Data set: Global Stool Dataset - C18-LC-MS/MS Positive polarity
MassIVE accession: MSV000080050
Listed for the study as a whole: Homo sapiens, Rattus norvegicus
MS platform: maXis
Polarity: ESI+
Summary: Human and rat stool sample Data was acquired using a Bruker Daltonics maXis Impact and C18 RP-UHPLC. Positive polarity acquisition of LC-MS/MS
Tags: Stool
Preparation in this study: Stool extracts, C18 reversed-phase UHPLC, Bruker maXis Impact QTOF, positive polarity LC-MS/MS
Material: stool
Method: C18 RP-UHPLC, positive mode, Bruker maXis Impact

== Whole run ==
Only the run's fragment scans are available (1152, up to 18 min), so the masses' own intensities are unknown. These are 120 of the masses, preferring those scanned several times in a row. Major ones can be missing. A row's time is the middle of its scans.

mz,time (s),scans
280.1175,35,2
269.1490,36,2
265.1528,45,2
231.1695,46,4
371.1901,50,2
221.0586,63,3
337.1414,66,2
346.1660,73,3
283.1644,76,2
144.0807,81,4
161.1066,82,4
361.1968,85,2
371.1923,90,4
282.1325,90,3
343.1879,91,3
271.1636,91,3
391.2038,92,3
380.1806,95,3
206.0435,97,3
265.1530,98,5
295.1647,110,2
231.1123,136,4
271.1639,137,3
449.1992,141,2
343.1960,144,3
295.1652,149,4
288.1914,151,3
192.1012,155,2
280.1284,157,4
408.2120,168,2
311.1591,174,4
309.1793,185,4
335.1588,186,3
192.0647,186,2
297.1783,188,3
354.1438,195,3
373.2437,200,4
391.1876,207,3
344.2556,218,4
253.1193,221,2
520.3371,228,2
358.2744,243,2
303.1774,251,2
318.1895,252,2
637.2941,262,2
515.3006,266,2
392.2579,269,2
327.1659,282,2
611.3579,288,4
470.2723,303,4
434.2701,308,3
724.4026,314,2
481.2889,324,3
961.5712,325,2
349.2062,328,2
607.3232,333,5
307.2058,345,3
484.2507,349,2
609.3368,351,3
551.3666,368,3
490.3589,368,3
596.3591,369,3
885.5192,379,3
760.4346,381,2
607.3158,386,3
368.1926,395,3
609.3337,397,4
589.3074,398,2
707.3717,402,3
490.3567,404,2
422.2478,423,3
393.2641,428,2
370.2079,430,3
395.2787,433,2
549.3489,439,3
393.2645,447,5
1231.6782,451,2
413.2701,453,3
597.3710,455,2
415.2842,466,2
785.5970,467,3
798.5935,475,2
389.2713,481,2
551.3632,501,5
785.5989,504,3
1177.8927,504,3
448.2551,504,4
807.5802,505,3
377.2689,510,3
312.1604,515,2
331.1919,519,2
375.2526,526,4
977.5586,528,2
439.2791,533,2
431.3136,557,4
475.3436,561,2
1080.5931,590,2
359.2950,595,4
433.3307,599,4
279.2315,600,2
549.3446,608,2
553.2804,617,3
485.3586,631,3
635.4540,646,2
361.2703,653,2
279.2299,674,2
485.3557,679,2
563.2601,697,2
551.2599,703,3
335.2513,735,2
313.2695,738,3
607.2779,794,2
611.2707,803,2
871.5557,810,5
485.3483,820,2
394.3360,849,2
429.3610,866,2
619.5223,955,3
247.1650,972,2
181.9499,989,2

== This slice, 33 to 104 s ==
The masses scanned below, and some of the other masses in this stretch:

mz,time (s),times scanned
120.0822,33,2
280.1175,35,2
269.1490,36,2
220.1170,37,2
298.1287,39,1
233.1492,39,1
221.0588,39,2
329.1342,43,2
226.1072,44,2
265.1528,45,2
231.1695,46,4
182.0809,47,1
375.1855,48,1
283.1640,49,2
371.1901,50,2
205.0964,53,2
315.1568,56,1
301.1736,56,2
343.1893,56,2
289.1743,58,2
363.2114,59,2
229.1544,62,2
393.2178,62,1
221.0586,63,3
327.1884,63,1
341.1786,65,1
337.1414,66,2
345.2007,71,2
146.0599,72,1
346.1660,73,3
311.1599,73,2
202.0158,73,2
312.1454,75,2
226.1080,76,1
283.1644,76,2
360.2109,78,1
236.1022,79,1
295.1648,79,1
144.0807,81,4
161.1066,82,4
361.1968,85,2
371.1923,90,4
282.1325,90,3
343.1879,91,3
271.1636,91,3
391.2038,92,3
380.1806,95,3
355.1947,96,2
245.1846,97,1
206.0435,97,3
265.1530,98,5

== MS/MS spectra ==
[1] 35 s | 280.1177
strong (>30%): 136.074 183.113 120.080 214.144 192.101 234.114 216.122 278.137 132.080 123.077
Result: Best ion formula, uncertain: C14H18NO5+. A better scan would help confirm this.

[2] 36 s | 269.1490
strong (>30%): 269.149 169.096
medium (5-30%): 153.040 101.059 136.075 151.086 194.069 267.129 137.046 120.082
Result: By mass alone: 120.082 C8H10N+.

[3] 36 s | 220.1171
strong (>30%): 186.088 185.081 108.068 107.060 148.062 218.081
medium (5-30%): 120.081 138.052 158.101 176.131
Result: Best ion formula, uncertain: C9H18NO5+. A better scan would help confirm this.

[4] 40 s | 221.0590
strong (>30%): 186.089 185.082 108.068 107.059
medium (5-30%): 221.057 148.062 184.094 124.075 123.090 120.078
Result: Ion C10H10ClN4+, likely [M+H]+ of C10H9ClN4; structure open. A better scan would help confirm this.
Peak formulas, by exact mass: 185.082 C10H9N4+ (loss of HCl); 107.059 C6H7N2+

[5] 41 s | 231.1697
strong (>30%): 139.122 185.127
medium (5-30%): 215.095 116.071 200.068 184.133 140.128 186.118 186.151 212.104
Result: Best ion formula, uncertain: C11H23N2O3+. A better scan would help confirm this.
Peak formulas, by exact mass: 186.151 C10H20NO2+ (loss of CH3NO); 184.133 C10H18NO2+ (loss of CH5NO); 139.122 C8H15N2+ (loss of C3H8O3); 116.071 C5H10NO2+

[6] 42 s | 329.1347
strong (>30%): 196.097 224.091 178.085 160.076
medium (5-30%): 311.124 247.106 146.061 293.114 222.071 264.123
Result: Ion C14H21N2O7+, likely [M+H]+ of C14H20N2O7; structure open.
Peak formulas, by exact mass: 311.124 C14H19N2O6+ (loss of H2O); 293.114 C14H17N2O5+ (loss of 2 H2O); 224.091 C11H14NO4+; 196.097 C10H14NO3+; 178.085 C10H12NO2+; 160.076 C10H10NO+; 146.061 C9H8NO+

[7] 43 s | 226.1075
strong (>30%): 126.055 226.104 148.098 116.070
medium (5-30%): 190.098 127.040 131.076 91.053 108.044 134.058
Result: Ion formula C11H16NO4+; adduct and structure open. A better scan would help confirm this.

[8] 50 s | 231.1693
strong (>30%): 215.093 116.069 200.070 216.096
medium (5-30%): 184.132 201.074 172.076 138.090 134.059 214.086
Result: Best ion formula, uncertain: C11H23N2O3+. A better scan would help confirm this. Much of the strong signal is not assigned to this ion.

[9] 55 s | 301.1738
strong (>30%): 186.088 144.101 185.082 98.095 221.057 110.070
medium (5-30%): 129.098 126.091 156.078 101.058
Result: By mass alone: 98.095 C6H12N+.

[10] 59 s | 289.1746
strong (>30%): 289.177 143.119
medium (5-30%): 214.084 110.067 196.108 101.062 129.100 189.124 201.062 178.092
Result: Unknown.

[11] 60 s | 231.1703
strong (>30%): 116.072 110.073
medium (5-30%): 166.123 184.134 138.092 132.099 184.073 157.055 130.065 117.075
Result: Best ion formula, uncertain: C11H23N2O3+. A better scan would help confirm this.
Peak formulas, by exact mass: 184.134 C10H18NO2+ (loss of CH5NO); 166.123 C10H16NO+; 138.092 C8H12NO+; 116.072 C5H10NO2+

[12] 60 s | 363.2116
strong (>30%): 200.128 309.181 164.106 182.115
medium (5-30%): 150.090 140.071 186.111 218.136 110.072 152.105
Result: Mass differences fit 3 H2O to 309.181.

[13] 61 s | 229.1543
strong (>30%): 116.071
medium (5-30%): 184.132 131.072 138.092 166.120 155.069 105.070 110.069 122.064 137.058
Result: Ion C11H21N2O3+, likely [M+H]+ of C11H20N2O3; structure open. A better scan would help confirm this.
Peak formulas, by exact mass: 155.069 C8H11O3+ (loss of C3H10N2); 138.092 C8H12NO+ (loss of C3H9NO2); 131.072 C6H11O3+ (loss of C5H10N2); 116.071 C5H10NO2+; 105.070 C8H9+

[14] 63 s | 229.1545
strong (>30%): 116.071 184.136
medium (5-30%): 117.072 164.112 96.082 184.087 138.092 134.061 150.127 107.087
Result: Ion C11H21N2O3+, likely [M+H]+ of C11H20N2O3; structure open. A better scan would help confirm this.
Peak formulas, by exact mass: 150.127 C10H16N+ (loss of CH5NO3); 138.092 C8H12NO+ (loss of C3H9NO2); 134.061 C8H8NO+; 116.071 C5H10NO2+; 107.087 C8H11+; 96.082 C6H10N+

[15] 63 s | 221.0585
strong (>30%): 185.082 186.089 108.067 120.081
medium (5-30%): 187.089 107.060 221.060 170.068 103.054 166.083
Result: Ion C10H10ClN4+, likely [M+H]+ of C10H9ClN4; structure open.
Possible structures for C10H9ClN4 [M+H]+ (probability): 4-N-(6-chloropyridazin-3-yl)benzene-1,4-diamine, Nc1ccc(Nc2ccc(Cl)nn2)cc1: 0.11; Nc1ccc(Nc2nccc(Cl)n2)cc1 (in silico): 0.05; other: 0.84
Peak formulas, by exact mass: 221.060 precursor; 185.082 C10H9N4+ (loss of HCl); 120.081 C8H10N+; 107.060 C6H7N2+; 103.054 C8H7+

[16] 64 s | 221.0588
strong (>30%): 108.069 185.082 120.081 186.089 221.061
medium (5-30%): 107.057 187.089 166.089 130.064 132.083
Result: Ion C10H10ClN4+, likely [M+H]+ of C10H9ClN4; structure open. A better scan would help confirm this.
Possible structures for C10H9ClN4 [M+H]+ (probability): 4-N-(6-chloropyridazin-3-yl)benzene-1,4-diamine, Nc1ccc(Nc2ccc(Cl)nn2)cc1: 0.26; 4-N-(5-chloropyrimidin-2-yl)benzene-1,4-diamine, Nc1ccc(Nc2ncc(Cl)cn2)cc1: 0.04; Nc1ccc(Nc2nccc(Cl)n2)cc1 (in silico): 0.03; other: 0.67
Peak formulas, by exact mass: 221.061 precursor; 185.082 C10H9N4+ (loss of HCl); 120.081 C8H10N+

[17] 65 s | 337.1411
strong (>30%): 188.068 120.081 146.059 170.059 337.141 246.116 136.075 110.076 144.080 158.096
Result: By mass alone: 120.081 C8H10N+.

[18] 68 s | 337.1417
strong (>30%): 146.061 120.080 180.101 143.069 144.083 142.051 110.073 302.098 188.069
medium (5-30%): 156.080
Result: No annotation.

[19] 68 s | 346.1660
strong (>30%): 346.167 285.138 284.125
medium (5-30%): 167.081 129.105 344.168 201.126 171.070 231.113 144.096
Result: Best ion formula, uncertain: C19H24NO5+. A better scan would help confirm this.

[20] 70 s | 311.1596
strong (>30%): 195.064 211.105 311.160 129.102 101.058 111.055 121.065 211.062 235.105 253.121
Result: No annotation.

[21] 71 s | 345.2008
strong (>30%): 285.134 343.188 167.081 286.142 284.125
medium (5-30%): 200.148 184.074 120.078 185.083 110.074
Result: Formula candidates: C16H29N2O6+ 0.12.

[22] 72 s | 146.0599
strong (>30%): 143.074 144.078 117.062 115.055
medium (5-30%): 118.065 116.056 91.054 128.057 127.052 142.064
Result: Best ion formula, uncertain: C9H8NO+. Possibly formed in the source. Much of the strong signal is not assigned to this ion.

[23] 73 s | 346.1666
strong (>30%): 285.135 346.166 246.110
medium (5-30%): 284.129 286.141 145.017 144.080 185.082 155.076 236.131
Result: No annotation.

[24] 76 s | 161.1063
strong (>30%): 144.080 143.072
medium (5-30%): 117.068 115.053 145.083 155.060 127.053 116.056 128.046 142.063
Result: Formula candidates: C8H14N2Na+ 0.10. Mass differences fit NH3 to 144.080.

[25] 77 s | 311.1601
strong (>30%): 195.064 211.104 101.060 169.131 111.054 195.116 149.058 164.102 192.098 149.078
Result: Unassigned.

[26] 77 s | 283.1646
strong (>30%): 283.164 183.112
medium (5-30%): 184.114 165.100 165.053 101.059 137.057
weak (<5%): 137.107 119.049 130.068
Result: Formula candidates: C14H23N2O4+ 0.20.

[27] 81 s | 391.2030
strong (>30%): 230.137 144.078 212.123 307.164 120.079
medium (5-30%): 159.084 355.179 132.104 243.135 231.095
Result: Mass differences fit 2 H2O to 355.179. By mass alone: 132.104 C6H14NO2+.

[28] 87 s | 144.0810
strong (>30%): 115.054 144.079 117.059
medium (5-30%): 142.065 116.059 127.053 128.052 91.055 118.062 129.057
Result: Mass differences fit NH3 to 127.053. By mass alone: 115.054 C9H7+, 91.055 C7H7+.

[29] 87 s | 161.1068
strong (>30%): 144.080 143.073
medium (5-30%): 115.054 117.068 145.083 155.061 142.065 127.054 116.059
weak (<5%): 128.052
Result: [M+H]+ of C10H12N2; best candidate, uncertain: Tryptamine, NCCc1c[nH]c2ccccc12. A better scan would help confirm this.
Possible structures for C10H12N2 [M+H]+ (probability): Tryptamine, NCCc1c[nH]c2ccccc12: 0.68; other: 0.32
Peak formulas, by exact mass: 144.080 C10H10N+ (loss of NH3); 115.054 C9H7+ (loss of CH6N2)

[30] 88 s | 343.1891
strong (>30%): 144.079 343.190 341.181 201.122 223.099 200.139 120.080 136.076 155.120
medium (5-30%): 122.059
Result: By mass alone: 155.120 C8H15N2O+.

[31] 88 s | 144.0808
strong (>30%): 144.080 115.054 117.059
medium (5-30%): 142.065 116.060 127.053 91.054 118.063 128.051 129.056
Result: Comes out with scan 29, and the two masses fit one molecule, C10H12N2, as [M+H]+ there and [M+H-NH3]+ here. From this scan alone: Formula candidates: C10H10N+ 0.90. If C10H10N+: assigned product ions: 127.053 C10H7+, 115.054 C9H7+, 91.054 C7H7+. Mass differences fit NH3 to 127.053.

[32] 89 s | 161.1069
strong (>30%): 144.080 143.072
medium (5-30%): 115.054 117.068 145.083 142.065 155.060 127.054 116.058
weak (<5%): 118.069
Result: Likely Tryptamine, NCCc1c[nH]c2ccccc12 (C10H12N2, [M+H]+). Likely class: Indoles and derivatives. A better scan would help confirm this.
Possible structures for C10H12N2 [M+H]+ (probability): Tryptamine, NCCc1c[nH]c2ccccc12: 0.72; other: 0.28
Peak formulas, by exact mass: 144.080 C10H10N+ (loss of NH3); 115.054 C9H7+ (loss of CH6N2)

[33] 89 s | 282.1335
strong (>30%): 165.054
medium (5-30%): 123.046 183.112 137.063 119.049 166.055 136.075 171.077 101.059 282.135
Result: Best ion formula, uncertain: C14H20NO5+.
Peak formulas, by exact mass: 282.135 precursor; 165.054 C9H9O3+; 136.075 C8H10NO+; 119.049 C8H7O+; 101.059 C5H9O2+

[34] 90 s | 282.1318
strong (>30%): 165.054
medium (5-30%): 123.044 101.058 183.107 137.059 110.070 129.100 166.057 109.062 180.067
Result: Unknown.

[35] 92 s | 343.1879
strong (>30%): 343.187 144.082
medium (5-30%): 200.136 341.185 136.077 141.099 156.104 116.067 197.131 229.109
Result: By mass alone: 156.104 C8H14NO2+, 144.082 C10H10N+.

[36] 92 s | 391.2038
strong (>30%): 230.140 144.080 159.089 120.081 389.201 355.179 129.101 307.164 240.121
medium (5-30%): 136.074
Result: Mass differences fit 2 H2O to 355.179. By mass alone: 120.081 C8H10N+.

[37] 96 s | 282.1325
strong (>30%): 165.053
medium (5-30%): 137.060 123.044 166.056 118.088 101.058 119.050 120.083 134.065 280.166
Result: Best ion formula, uncertain: C14H20NO5+. A better scan would help confirm this.

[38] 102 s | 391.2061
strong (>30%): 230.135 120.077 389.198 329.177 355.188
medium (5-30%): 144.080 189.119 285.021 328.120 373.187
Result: Best ion formula, uncertain: C17H31N2O8+. A better scan would help confirm this.

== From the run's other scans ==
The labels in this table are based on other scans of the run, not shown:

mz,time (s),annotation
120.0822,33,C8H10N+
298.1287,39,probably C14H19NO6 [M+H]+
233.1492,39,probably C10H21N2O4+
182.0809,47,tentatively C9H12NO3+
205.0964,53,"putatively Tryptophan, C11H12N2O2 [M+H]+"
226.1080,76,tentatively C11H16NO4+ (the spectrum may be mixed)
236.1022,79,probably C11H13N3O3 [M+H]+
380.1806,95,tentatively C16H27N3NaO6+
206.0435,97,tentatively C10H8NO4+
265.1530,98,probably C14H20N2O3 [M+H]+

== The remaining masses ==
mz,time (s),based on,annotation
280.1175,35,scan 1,tentatively C14H18NO5+
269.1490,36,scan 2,no label
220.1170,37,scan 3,tentatively C9H18NO5+
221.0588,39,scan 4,probably C10H9ClN4 [M+H]+
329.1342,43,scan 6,probably C14H20N2O7 [M+H]+
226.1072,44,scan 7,probably C11H16NO4+
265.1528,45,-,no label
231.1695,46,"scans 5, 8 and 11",tentatively C11H23N2O3+
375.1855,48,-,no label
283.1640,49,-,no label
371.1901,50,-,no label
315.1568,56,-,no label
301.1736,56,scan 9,no label
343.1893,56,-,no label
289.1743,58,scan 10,no label
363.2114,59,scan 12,no label
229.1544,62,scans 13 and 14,probably C11H20N2O3 [M+H]+
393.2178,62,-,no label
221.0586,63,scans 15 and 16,probably C10H9ClN4 [M+H]+
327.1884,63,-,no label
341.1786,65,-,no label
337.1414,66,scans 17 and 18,no label
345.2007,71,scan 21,no label
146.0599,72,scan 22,tentatively C9H8NO+ (the spectrum may be mixed)
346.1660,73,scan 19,tentatively C19H24NO5+
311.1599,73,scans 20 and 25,no label
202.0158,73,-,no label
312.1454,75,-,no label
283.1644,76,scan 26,no label
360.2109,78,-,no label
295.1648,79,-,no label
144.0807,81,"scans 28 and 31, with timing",probably [M+H-NH3]+ of the molecule that gives 161.1066 (likely Tryptamine)
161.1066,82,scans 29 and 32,"likely Tryptamine, C10H12N2 [M+H]+"
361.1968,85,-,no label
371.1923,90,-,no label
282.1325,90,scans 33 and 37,tentatively C14H20NO5+
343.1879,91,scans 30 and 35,no label
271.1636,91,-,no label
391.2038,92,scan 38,tentatively C17H31N2O8+
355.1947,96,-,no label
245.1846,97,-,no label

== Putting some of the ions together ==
- At 82 s, 2 masses probably come from one molecule, likely Tryptamine (C10H12N2): 161.1066 [M+H]+ and 144.0807 [M+H-NH3]+.